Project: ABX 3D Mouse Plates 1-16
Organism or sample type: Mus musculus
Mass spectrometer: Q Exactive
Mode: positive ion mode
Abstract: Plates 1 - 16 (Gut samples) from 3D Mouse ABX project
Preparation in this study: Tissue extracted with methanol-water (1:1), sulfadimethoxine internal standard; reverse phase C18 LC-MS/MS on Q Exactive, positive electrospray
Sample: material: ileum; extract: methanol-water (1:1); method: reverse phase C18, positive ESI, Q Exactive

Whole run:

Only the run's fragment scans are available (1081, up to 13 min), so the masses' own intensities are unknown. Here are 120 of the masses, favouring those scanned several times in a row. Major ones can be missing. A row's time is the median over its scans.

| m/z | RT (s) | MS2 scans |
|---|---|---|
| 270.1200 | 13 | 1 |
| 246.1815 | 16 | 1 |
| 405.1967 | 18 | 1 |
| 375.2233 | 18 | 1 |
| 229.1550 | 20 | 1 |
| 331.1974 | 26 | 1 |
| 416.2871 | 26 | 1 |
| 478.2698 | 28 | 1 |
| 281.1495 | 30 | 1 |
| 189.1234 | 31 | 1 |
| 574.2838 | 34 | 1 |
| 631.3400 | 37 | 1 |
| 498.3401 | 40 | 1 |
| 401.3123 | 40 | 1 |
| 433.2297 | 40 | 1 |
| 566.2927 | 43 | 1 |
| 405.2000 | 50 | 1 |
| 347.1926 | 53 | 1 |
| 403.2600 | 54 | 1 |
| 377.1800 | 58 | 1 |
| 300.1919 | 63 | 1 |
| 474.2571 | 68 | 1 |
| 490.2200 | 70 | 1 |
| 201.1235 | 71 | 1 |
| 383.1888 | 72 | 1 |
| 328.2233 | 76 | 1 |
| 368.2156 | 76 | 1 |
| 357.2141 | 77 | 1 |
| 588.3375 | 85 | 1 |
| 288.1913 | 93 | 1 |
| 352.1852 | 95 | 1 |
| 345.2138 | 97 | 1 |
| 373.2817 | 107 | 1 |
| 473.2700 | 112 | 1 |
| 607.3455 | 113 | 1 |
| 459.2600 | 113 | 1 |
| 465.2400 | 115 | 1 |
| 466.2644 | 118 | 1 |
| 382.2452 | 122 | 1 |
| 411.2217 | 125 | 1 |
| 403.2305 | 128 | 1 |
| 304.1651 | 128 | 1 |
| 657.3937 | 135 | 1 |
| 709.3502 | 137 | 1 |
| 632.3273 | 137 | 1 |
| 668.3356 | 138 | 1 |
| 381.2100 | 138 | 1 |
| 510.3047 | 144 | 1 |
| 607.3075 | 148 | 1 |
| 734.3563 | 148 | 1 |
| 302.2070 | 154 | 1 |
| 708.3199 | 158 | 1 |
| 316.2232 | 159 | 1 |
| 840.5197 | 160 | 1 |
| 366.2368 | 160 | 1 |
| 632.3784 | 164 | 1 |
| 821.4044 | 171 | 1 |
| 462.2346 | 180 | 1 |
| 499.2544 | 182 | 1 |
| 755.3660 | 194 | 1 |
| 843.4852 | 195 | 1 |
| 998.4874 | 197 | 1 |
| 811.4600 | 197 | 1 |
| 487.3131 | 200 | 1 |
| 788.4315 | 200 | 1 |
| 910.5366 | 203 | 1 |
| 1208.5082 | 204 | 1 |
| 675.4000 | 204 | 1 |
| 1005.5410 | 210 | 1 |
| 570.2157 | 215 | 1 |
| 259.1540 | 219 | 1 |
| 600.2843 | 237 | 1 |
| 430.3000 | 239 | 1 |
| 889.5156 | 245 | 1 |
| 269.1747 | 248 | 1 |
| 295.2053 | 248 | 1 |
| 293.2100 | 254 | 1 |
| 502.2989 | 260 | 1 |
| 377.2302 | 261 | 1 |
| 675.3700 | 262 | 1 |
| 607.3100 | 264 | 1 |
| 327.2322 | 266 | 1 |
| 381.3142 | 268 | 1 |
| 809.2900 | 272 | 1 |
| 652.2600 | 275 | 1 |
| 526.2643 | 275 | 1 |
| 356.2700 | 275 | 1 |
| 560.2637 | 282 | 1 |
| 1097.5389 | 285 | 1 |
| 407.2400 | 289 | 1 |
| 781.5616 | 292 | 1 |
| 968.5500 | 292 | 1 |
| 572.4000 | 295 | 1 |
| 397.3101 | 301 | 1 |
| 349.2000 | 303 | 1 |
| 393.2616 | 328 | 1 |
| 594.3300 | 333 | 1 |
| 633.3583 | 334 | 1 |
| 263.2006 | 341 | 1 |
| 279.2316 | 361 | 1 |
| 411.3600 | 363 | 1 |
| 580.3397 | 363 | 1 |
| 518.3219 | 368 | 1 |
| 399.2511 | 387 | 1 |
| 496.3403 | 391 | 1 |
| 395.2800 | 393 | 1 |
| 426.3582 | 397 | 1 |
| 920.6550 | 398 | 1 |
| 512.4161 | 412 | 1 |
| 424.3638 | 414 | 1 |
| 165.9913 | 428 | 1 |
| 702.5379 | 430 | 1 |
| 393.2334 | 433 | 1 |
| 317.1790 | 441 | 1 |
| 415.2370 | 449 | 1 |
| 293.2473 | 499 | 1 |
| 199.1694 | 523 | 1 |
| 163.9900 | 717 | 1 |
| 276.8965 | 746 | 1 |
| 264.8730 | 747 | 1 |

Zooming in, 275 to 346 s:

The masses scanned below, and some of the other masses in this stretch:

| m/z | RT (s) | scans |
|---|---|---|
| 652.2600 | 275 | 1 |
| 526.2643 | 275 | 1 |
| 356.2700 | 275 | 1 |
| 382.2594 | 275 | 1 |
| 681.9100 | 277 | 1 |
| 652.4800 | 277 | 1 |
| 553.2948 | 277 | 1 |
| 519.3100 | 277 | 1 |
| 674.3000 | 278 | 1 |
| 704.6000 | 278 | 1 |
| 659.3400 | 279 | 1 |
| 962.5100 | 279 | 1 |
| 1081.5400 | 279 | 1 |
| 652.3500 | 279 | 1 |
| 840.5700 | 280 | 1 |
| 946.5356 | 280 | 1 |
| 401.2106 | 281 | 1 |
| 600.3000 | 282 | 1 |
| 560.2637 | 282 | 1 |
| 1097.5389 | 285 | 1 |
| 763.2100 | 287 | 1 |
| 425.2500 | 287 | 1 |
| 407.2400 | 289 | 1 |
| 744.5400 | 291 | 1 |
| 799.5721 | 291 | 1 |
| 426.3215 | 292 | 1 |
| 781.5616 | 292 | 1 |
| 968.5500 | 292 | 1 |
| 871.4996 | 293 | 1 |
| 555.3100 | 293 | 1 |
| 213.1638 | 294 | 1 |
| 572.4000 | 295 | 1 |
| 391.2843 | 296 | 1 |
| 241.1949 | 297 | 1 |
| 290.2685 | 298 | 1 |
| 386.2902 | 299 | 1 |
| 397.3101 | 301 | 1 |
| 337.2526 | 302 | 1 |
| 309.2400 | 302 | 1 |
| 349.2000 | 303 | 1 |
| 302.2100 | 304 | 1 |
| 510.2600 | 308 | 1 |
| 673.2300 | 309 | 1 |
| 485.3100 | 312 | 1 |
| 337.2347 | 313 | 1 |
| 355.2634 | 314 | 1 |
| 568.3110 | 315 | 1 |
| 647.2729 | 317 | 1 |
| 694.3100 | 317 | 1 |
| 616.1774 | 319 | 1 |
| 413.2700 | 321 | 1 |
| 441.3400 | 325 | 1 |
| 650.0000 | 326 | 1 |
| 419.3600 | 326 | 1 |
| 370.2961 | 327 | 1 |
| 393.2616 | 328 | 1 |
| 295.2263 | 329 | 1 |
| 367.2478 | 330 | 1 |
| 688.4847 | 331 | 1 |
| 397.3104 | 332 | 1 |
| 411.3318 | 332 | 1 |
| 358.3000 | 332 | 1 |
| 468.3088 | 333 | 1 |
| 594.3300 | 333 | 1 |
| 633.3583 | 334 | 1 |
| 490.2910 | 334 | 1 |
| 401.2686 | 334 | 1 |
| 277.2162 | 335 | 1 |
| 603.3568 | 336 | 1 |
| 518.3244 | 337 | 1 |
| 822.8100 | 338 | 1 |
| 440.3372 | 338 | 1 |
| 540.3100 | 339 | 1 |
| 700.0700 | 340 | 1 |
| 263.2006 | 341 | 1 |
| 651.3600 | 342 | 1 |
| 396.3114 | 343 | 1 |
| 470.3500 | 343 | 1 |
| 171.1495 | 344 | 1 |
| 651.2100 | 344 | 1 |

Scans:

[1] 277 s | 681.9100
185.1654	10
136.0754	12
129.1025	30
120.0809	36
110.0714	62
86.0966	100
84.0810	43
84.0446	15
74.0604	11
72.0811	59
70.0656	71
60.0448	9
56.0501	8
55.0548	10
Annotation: By mass alone: 120.0809 C8H10N+, 110.0714 C5H8N3+, 86.0966 C5H12N+, 84.0810 C5H10N+, 84.0446 C4H6NO+, 74.0604 C3H8NO+, 72.0811 C4H10N+, 70.0656 C4H8N+, 60.0448 C2H6NO+, 56.0501 C3H6N+, 55.0548 C4H7+. No confident formula. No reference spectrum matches.

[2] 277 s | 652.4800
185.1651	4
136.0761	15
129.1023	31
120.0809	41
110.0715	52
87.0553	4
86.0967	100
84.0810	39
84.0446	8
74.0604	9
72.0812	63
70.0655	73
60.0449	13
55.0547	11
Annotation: By mass alone: 136.0761 C8H10NO+, 120.0809 C8H10N+, 110.0715 C5H8N3+, 86.0967 C5H12N+, 84.0810 C5H10N+, 84.0446 C4H6NO+, 74.0604 C3H8NO+, 72.0812 C4H10N+, 70.0655 C4H8N+, 60.0449 C2H6NO+, 55.0547 C4H7+. Candidate ion formulas, none certain: C38H62N5O4+, score 0.11. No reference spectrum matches.

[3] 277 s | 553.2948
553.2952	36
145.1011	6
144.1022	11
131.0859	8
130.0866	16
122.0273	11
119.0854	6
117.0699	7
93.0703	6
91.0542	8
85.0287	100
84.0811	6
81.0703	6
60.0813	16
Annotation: By mass alone: 145.1011 C11H13+, 144.1022 C7H14NO2+, 131.0859 C10H11+, 130.0866 C6H12NO2+, 119.0854 C9H11+, 117.0699 C9H9+, 93.0703 C7H9+, 91.0542 C7H7+, 85.0287 C4H5O2+, 84.0811 C5H10N+, 81.0703 C6H9+, 60.0813 C3H10N+. Candidate ion formulas, none certain: C28H45N2O7S+, score 0.42. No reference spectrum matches.

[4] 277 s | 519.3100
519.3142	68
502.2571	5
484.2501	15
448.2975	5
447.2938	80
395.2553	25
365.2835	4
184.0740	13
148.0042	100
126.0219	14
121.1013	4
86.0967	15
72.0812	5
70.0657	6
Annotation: By mass alone: 86.0967 C5H12N+, 70.0657 C4H8N+. No confident formula. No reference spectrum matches.

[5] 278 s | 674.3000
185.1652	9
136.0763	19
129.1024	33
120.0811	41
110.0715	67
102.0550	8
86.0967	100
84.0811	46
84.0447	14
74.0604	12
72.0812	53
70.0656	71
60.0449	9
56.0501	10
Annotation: By mass alone: 136.0763 C8H10NO+, 120.0811 C8H10N+, 110.0715 C5H8N3+, 102.0550 C4H8NO2+, 86.0967 C5H12N+, 84.0811 C5H10N+, 84.0447 C4H6NO+, 74.0604 C3H8NO+, 72.0812 C4H10N+, 70.0656 C4H8N+, 60.0449 C2H6NO+, 56.0501 C3H6N+. No confident formula. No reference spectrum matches.

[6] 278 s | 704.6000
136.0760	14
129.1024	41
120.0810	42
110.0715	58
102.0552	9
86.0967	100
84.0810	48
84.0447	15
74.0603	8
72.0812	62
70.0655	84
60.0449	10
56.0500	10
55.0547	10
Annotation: By mass alone: 136.0760 C8H10NO+, 120.0810 C8H10N+, 110.0715 C5H8N3+, 102.0552 C4H8NO2+, 86.0967 C5H12N+, 84.0810 C5H10N+, 84.0447 C4H6NO+, 74.0603 C3H8NO+, 72.0812 C4H10N+, 70.0655 C4H8N+, 60.0449 C2H6NO+, 56.0500 C3H6N+, 55.0547 C4H7+. No confident formula. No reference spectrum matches.

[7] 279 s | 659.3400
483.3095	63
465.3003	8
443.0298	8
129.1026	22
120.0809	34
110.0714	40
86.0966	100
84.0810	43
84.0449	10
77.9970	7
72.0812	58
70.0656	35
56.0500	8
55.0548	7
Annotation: Ion formula probably C32H47N6O9+. The call may need more than this one scan. (p = 0.70).
Peak assignments: 55.0548: C4H7+; 56.0500: C3H6N+; 70.0656: C4H8N+; 72.0812: C4H10N+; 77.9970: C4NO+; 84.0449: C4H6NO+; 84.0810: C5H10N+; 86.0966: C5H12N+; 110.0714: C5H8N3+; 120.0809: C8H10N+; 483.3095: C26H39N6O3+ (C6H8O6 lost)

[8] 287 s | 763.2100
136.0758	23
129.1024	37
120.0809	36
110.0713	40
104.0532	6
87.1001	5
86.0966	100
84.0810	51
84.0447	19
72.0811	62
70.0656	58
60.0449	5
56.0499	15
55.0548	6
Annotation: By mass alone: 136.0758 C8H10NO+, 120.0809 C8H10N+, 110.0713 C5H8N3+, 86.0966 C5H12N+, 84.0810 C5H10N+, 84.0447 C4H6NO+, 72.0811 C4H10N+, 70.0656 C4H8N+, 60.0449 C2H6NO+, 56.0499 C3H6N+, 55.0548 C4H7+. No confident formula. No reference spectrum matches.

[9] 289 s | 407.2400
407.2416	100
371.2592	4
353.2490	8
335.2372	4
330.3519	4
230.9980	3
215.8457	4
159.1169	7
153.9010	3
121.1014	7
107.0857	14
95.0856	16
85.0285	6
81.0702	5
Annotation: Ion formula probably C21H36NaO6+. Another ion of the same compound would help confirm this. (p = 0.59).
Peak assignments: 81.0702: C6H9+; 85.0285: C4H5O2+; 95.0856: C7H11+; 107.0857: C8H11+; 121.1014: C9H13+; 159.1169: C12H15+; 407.2416: precursor

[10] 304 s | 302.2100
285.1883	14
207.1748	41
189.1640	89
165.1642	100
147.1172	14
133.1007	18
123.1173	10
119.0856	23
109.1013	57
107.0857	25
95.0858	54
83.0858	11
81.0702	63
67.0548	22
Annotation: By mass alone: 165.1642 C12H21+, 147.1172 C11H15+, 123.1173 C9H15+, 119.0856 C9H11+, 109.1013 C8H13+, 107.0857 C8H11+, 95.0858 C7H11+, 83.0858 C6H11+, 81.0702 C6H9+, 67.0548 C5H7+. No confident formula. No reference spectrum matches.

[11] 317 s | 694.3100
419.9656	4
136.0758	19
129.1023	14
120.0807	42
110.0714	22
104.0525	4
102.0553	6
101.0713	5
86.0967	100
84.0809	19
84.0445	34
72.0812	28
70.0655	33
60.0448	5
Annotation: By mass alone: 136.0758 C8H10NO+, 120.0807 C8H10N+, 110.0714 C5H8N3+, 102.0553 C4H8NO2+, 101.0713 C4H9N2O+, 86.0967 C5H12N+, 84.0809 C5H10N+, 84.0445 C4H6NO+, 72.0812 C4H10N+, 70.0655 C4H8N+. No confident formula. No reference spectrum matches.

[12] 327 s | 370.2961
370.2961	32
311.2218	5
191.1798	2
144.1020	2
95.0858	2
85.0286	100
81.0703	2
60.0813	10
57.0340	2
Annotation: [M+H]+ of CAR 14:1, C21H39NO4 (rule-based lipid annotation). The chain is known only by its carbons and double bonds.
Peak assignments: 60.0813: C3H10N+; 85.0286: C4H5O2+; 311.2218: C18H31O4+ (C3H9N lost); 370.2961: precursor

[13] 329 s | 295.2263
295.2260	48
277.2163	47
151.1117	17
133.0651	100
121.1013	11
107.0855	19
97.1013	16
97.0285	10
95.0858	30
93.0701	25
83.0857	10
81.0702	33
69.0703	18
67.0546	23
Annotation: Ion formula C18H31O3+; adduct and structure open. (p = 1.00).
Peak assignments: 67.0546: C5H7+; 69.0703: C5H9+; 81.0702: C6H9+; 83.0857: C6H11+; 93.0701: C7H9+; 95.0858: C7H11+; 97.0285: C5H5O2+ (C13H26O lost); 97.1013: C7H13+ (C11H18O3 lost); 107.0855: C8H11+ (C10H20O3 lost); 121.1013: C9H13+ (C9H18O3 lost); 133.0651: C9H9O+; 151.1117: C10H15O+ (C8H16O2 lost); 277.2163: C18H29O2+ (H2O lost); 295.2260: precursor

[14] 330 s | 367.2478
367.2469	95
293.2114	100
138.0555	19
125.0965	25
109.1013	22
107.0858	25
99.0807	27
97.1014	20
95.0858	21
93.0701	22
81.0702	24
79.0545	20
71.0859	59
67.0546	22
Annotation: Ion formula C21H35O5+; adduct and structure open. (p = 0.96).
Peak assignments: 67.0546: C5H7+; 71.0859: C5H11+; 79.0545: C6H7+; 81.0702: C6H9+; 93.0701: C7H9+; 95.0858: C7H11+; 97.1014: C7H13+; 99.0807: C6H11O+; 107.0858: C8H11+; 109.1013: C8H13+; 125.0965: C8H13O+; 293.2114: C18H29O3+ (C3H6O2 lost); 367.2469: precursor

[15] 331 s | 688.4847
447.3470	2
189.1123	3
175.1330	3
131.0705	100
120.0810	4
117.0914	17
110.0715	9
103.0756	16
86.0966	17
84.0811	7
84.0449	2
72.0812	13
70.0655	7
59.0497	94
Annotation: Likely formula C33H66O13 ([M+NH4]+, ion C33H70NO13+). (p = 0.95). Class: Organooxygen compounds.
Peak assignments: 59.0497: C3H7O+; 103.0756: C5H11O2+; 117.0914: C6H13O2+; 131.0705: C6H11O3+
Structure candidates for C33H66O13 [M+NH4]+, most likely first: CC(O)COC(C)COC(C)COC(C)COC(C)COC(C)COC(C)COC(C)COC(C)COC(C)COC(C)C(=O)O (in silico) 10%; CC(O)COC(C)COC(C)COC(C)COC(C)COC(C)COC(C)COC(C)COC(C)COC(C)COCCC(=O)O 8%; not listed 82%

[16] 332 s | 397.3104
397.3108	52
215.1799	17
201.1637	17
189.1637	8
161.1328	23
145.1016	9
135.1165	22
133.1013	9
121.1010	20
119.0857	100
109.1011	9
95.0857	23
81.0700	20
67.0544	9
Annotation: Ion formula C27H41O2+; adduct and structure open. (p = 0.99). Class: Steroids and steroid derivatives.
Peak assignments: 67.0544: C5H7+; 81.0700: C6H9+; 95.0857: C7H11+; 109.1011: C8H13+; 119.0857: C9H11+; 121.1010: C9H13+; 133.1013: C10H13+; 135.1165: C10H15+; 145.1016: C11H13+; 161.1328: C12H17+; 189.1637: C14H21+; 201.1637: C15H21+ (C12H20O2 lost); 215.1799: C16H23+ (C11H18O2 lost); 397.3108: precursor

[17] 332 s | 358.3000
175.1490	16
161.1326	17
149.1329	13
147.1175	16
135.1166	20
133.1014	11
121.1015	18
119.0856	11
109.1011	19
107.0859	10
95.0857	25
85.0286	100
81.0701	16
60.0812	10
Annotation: By mass alone: 149.1329 C11H17+, 147.1175 C11H15+, 135.1166 C10H15+, 133.1014 C10H13+, 121.1015 C9H13+, 119.0856 C9H11+, 109.1011 C8H13+, 107.0859 C8H11+, 95.0857 C7H11+, 85.0286 C4H5O2+, 81.0701 C6H9+, 60.0812 C3H10N+. No confident formula. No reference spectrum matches.

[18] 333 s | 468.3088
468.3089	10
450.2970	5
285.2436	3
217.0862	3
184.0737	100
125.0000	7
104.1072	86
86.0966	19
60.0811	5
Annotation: [M+H]+ of LPC 14:0, C22H46NO7P (rule-based lipid annotation). The spectrum gives chain length, not branching or attachment site.
Peak assignments: 60.0811: C3H10N+; 86.0966: C5H12N+; 104.1072: C5H14NO+; 125.0000: C2H6O4P+; 184.0737: C5H15NO4P+; 450.2970: C22H45NO6P+ (H2O lost); 468.3089: precursor

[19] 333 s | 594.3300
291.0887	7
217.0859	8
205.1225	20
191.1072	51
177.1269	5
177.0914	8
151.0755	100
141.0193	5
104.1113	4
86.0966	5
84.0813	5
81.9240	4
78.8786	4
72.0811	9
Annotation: By mass alone: 84.0813 C5H10N+, 72.0811 C4H10N+. Candidate ion formulas, none certain: C31H48NO10+, score 0.09. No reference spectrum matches.

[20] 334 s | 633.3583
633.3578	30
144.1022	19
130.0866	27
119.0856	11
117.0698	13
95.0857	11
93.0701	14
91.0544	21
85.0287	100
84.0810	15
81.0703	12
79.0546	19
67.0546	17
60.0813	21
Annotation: By mass alone: 144.1022 C7H14NO2+, 130.0866 C6H12NO2+, 119.0856 C9H11+, 117.0698 C9H9+, 95.0857 C7H11+, 93.0701 C7H9+, 91.0544 C7H7+, 85.0287 C4H5O2+, 84.0810 C5H10N+, 81.0703 C6H9+, 79.0546 C6H7+, 67.0546 C5H7+, 60.0813 C3H10N+. No confident formula. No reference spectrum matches.

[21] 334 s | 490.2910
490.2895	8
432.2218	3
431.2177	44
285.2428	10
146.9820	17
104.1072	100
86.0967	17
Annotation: Comes out with scan 18, and the two masses fit one molecule, C22H46NO7P, as [M+H]+ there and [M+Na]+ here. Lipid LPC 14:0 (C22H46NO7P, [M+Na]+), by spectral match.
Peak assignments: 86.0967: C5H12N+; 104.1072: C5H14NO+; 146.9820: C2H5NaO4P+; 285.2428: C17H33O3+; 431.2177: C19H37NaO7P+ (C3H9N lost); 490.2895: precursor

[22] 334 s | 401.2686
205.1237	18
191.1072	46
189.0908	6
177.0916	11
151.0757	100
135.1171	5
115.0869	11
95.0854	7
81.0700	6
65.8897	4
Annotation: Tentatively 11'-carboxy-gamma-tocotrienol, CC(=CCCC1(C)CCc2cc(O)c(C)c(C)c2O1)CCC=C(C)CCC(=O)O (C25H36O4, [M+H]+). (p = 0.51). Class: Prenol lipids. This scan alone may not settle the call.
Peak assignments: 81.0700: C6H9+; 95.0854: C7H11+; 135.1171: C10H15+; 151.0757: C9H11O2+; 177.0916: C11H13O2+; 189.0908: C12H13O2+; 191.1072: C12H15O2+
Structure candidates for C25H36O4 [M+H]+, most likely first: 11'-carboxy-gamma-tocotrienol, CC(=CCCC1(C)CCc2cc(O)c(C)c(C)c2O1)CCC=C(C)CCC(=O)O 51%; not listed 49%

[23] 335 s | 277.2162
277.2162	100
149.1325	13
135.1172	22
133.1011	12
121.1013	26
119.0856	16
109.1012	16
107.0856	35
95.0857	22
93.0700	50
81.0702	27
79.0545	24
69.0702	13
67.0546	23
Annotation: Ion formula C18H29O2+; adduct and structure open. (p = 1.00).
Peak assignments: 67.0546: C5H7+; 69.0702: C5H9+; 79.0545: C6H7+ (C12H22O2 lost); 81.0702: C6H9+ (C12H20O2 lost); 93.0700: C7H9+ (C11H20O2 lost); 95.0857: C7H11+ (C11H18O2 lost); 107.0856: C8H11+ (C10H18O2 lost); 109.1012: C8H13+ (C10H16O2 lost); 119.0856: C9H11+ (C9H18O2 lost); 121.1013: C9H13+ (C9H16O2 lost); 133.1011: C10H13+ (C8H16O2 lost); 135.1172: C10H15+ (C8H14O2 lost); 149.1325: C11H17+ (C7H12O2 lost); 277.2162: precursor

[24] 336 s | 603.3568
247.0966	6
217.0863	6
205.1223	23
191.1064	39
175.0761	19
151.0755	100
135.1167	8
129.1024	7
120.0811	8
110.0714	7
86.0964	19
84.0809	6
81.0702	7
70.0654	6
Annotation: By mass alone: 135.1167 C10H15+, 120.0811 C8H10N+, 110.0714 C5H8N3+, 86.0964 C5H12N+, 84.0809 C5H10N+, 81.0702 C6H9+, 70.0654 C4H8N+. No confident formula. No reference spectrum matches.

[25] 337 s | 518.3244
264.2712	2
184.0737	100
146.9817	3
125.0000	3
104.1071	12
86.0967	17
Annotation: Likely formula C26H48NO7P ([M+H]+, ion C26H49NO7P+). (p = 0.89).
Peak assignments: 86.0967: C5H12N+; 104.1071: C5H14NO+; 184.0737: C5H15NO4P+

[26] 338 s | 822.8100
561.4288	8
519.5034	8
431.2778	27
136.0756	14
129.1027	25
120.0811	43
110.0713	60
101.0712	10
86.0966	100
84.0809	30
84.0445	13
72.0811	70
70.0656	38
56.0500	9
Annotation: By mass alone: 136.0756 C8H10NO+, 120.0811 C8H10N+, 110.0713 C5H8N3+, 101.0712 C4H9N2O+, 86.0966 C5H12N+, 84.0809 C5H10N+, 84.0445 C4H6NO+, 72.0811 C4H10N+, 70.0656 C4H8N+, 56.0500 C3H6N+. No confident formula. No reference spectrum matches.

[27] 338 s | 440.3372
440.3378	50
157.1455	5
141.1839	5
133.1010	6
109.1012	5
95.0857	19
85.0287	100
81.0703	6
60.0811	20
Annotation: Level 3: CAR 18:2;O | C25H45NO5 | [M+H]+.
Peak assignments: 60.0811: C3H10N+; 81.0703: C6H9+; 85.0287: C4H5O2+; 95.0857: C7H11+; 109.1012: C8H13+; 133.1010: C10H13+; 440.3378: precursor

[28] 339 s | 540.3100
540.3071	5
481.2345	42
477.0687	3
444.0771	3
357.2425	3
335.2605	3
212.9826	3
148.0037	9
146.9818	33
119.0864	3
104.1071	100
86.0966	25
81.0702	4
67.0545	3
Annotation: By mass alone: 104.1071 C5H14NO+, 86.0966 C5H12N+. No confident formula. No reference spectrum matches.

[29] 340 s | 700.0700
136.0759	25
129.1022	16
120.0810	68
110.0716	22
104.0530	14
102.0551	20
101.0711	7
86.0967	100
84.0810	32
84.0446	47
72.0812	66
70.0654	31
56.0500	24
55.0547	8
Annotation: By mass alone: 136.0759 C8H10NO+, 120.0810 C8H10N+, 110.0716 C5H8N3+, 102.0551 C4H8NO2+, 101.0711 C4H9N2O+, 86.0967 C5H12N+, 84.0810 C5H10N+, 84.0446 C4H6NO+, 72.0812 C4H10N+, 70.0654 C4H8N+, 56.0500 C3H6N+, 55.0547 C4H7+. No confident formula. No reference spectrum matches.

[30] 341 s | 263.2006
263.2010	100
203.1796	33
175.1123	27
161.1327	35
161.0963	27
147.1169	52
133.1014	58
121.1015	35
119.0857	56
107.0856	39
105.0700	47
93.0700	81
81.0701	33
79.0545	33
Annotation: Ion formula C17H27O2+; adduct and structure open. (p = 1.00).
Peak assignments: 79.0545: C6H7+ (C11H20O2 lost); 81.0701: C6H9+ (C11H18O2 lost); 93.0700: C7H9+ (C10H18O2 lost); 105.0700: C8H9+ (C9H18O2 lost); 107.0856: C8H11+ (C9H16O2 lost); 119.0857: C9H11+ (C8H16O2 lost); 121.1015: C9H13+ (C8H14O2 lost); 133.1014: C10H13+ (C7H14O2 lost); 147.1169: C11H15+ (C6H12O2 lost); 161.0963: C11H13O+ (C6H14O lost); 161.1327: C12H17+ (C5H10O2 lost); 175.1123: C12H15O+ (C5H12O lost); 203.1796: C15H23+ (C2H4O2 lost); 263.2010: precursor

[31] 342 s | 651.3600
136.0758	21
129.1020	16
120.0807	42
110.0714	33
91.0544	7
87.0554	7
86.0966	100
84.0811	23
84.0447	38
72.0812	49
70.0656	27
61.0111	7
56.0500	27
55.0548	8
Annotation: By mass alone: 136.0758 C8H10NO+, 120.0807 C8H10N+, 110.0714 C5H8N3+, 91.0544 C7H7+, 87.0554 C3H7N2O+, 86.0966 C5H12N+, 84.0811 C5H10N+, 84.0447 C4H6NO+, 72.0812 C4H10N+, 70.0656 C4H8N+, 56.0500 C3H6N+, 55.0548 C4H7+. Candidate ion formulas, none certain: C32H51N4O10+, score 0.12. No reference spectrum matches.

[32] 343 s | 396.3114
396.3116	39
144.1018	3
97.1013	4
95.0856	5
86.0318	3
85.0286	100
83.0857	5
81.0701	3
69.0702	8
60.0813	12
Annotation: Ion formula C23H42NO4+; adduct and structure open. (p = 1.00). Class: Fatty Acyls.
Peak assignments: 60.0813: C3H10N+; 69.0702: C5H9+; 83.0857: C6H11+; 85.0286: C4H5O2+; 95.0856: C7H11+; 396.3116: precursor

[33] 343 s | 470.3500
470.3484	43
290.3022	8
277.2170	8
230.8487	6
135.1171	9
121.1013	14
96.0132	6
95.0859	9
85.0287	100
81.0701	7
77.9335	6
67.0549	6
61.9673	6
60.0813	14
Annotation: Lipid: CAR 19:2;O2 (C26H47NO6, [M+H]+).
Peak assignments: 60.0813: C3H10N+; 67.0549: C5H7+; 81.0701: C6H9+; 85.0287: C4H5O2+; 95.0859: C7H11+; 121.1013: C9H13+; 135.1171: C10H15+; 277.2170: C18H29O2+ (C8H19NO4 lost); 470.3484: precursor

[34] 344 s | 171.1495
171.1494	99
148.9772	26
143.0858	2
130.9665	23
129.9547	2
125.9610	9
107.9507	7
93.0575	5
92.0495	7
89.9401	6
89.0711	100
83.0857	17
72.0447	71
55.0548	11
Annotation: [M+H]+ of C9H18N2O; a weak lead is 3-Cyclohexyl-1,1-dimethylurea, CN(C)C(=O)NC1CCCCC1 or something close to it. (p = 0.64).
Peak assignments: 55.0548: C4H7+ (C5H12N2O lost); 72.0447: C3H6NO+ (C6H13N lost); 83.0857: C6H11+ (C3H8N2O lost); 89.0711: C3H9N2O+ (C6H10 lost); 92.0495: C6H6N+; 171.1494: precursor
Structure candidates for C9H18N2O [M+H]+, most likely first: 3-Cyclohexyl-1,1-dimethylurea, CN(C)C(=O)NC1CCCCC1 35%; not listed 65%

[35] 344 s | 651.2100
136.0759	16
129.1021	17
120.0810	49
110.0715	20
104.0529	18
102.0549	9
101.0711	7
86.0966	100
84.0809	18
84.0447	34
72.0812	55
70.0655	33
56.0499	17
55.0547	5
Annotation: By mass alone: 136.0759 C8H10NO+, 120.0810 C8H10N+, 110.0715 C5H8N3+, 102.0549 C4H8NO2+, 101.0711 C4H9N2O+, 86.0966 C5H12N+, 84.0809 C5H10N+, 84.0447 C4H6NO+, 72.0812 C4H10N+, 70.0655 C4H8N+, 56.0499 C3H6N+. No confident formula. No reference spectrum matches.

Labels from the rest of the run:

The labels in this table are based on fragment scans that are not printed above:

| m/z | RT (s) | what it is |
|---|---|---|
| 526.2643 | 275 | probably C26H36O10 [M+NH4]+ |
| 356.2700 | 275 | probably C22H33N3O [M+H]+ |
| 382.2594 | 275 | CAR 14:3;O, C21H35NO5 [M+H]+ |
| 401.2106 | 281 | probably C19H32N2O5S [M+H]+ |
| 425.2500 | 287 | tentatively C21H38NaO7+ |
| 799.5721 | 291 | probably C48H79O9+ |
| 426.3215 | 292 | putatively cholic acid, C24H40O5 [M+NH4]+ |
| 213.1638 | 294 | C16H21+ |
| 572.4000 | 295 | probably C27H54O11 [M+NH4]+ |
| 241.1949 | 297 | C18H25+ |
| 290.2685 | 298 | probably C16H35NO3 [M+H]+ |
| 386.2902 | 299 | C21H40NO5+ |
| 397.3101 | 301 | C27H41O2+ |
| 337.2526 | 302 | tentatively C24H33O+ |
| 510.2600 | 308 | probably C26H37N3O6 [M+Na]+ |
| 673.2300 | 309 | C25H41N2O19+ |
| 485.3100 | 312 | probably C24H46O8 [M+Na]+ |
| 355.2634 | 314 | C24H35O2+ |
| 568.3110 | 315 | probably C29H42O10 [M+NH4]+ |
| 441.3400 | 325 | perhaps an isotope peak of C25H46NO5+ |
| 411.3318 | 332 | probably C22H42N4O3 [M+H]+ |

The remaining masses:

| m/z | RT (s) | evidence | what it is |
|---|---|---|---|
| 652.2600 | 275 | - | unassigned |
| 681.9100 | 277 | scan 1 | unassigned |
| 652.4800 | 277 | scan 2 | unassigned |
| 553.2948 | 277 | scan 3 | unassigned |
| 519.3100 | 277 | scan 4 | unassigned |
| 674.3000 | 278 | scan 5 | unassigned |
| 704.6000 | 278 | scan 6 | unassigned |
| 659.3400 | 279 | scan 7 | tentatively C32H47N6O9+ |
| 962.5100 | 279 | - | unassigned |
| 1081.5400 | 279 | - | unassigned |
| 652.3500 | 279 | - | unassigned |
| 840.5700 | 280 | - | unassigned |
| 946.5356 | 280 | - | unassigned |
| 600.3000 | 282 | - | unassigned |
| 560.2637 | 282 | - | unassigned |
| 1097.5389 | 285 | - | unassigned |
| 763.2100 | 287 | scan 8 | unassigned |
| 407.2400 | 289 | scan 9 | tentatively C21H36NaO6+ |
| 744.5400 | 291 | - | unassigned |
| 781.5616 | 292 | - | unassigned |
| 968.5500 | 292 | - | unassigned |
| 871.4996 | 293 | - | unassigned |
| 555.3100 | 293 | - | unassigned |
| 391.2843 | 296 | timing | probably [M+H-H2O]+ of the molecule that gives 426.3215 (putatively cholic acid) |
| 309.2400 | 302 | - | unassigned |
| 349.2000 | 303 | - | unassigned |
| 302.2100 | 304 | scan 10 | unassigned |
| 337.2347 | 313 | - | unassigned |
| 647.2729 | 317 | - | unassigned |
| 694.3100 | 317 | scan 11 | unassigned |
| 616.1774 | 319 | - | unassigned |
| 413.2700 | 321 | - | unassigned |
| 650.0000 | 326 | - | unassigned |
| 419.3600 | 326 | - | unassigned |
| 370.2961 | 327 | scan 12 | CAR 14:1, C21H39NO4 [M+H]+ |
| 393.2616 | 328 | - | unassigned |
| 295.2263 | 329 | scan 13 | C18H31O3+ |
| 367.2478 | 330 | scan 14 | C21H35O5+ |
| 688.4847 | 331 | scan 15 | probably C33H66O13 [M+NH4]+ |
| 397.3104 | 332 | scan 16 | C27H41O2+ |
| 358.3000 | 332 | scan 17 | unassigned |
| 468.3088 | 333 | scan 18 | LPC 14:0, C22H46NO7P [M+H]+ |
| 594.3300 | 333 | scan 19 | unassigned |
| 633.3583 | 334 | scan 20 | unassigned |
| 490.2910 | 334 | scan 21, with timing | probably [M+Na]+ of the molecule that gives 468.3088 (LPC 14:0) |
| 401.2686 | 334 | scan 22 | tentatively 11'-carboxy-gamma-tocotrienol, C25H36O4 [M+H]+ |
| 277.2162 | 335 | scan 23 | C18H29O2+ |
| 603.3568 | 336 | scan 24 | unassigned |
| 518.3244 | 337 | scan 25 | probably C26H48NO7P [M+H]+ |
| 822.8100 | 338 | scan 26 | unassigned |
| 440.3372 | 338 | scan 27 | CAR 18:2;O, C25H45NO5 [M+H]+ |
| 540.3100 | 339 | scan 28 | unassigned |
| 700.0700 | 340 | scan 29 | unassigned |
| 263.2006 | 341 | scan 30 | C17H27O2+ |
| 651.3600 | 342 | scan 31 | unassigned |
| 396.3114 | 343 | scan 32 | C23H42NO4+ |
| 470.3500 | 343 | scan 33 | CAR 19:2;O2, C26H47NO6 [M+H]+ |
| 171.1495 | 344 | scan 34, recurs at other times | tentatively 3-Cyclohexyl-1,1-dimethylurea or an isomer, C9H18N2O [M+H]+ (perhaps background, or a peak's tail) |
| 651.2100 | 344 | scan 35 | unassigned |

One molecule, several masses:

- At 292 s, 2 masses probably come from one molecule, putatively cholic acid (C24H40O5): 426.3215 [M+NH4]+ and 391.2843 [M+H-H2O]+.
- At 333 s, 2 masses probably come from one molecule, LPC 14:0 (C22H46NO7P): 468.3088 [M+H]+ and 490.2910 [M+Na]+.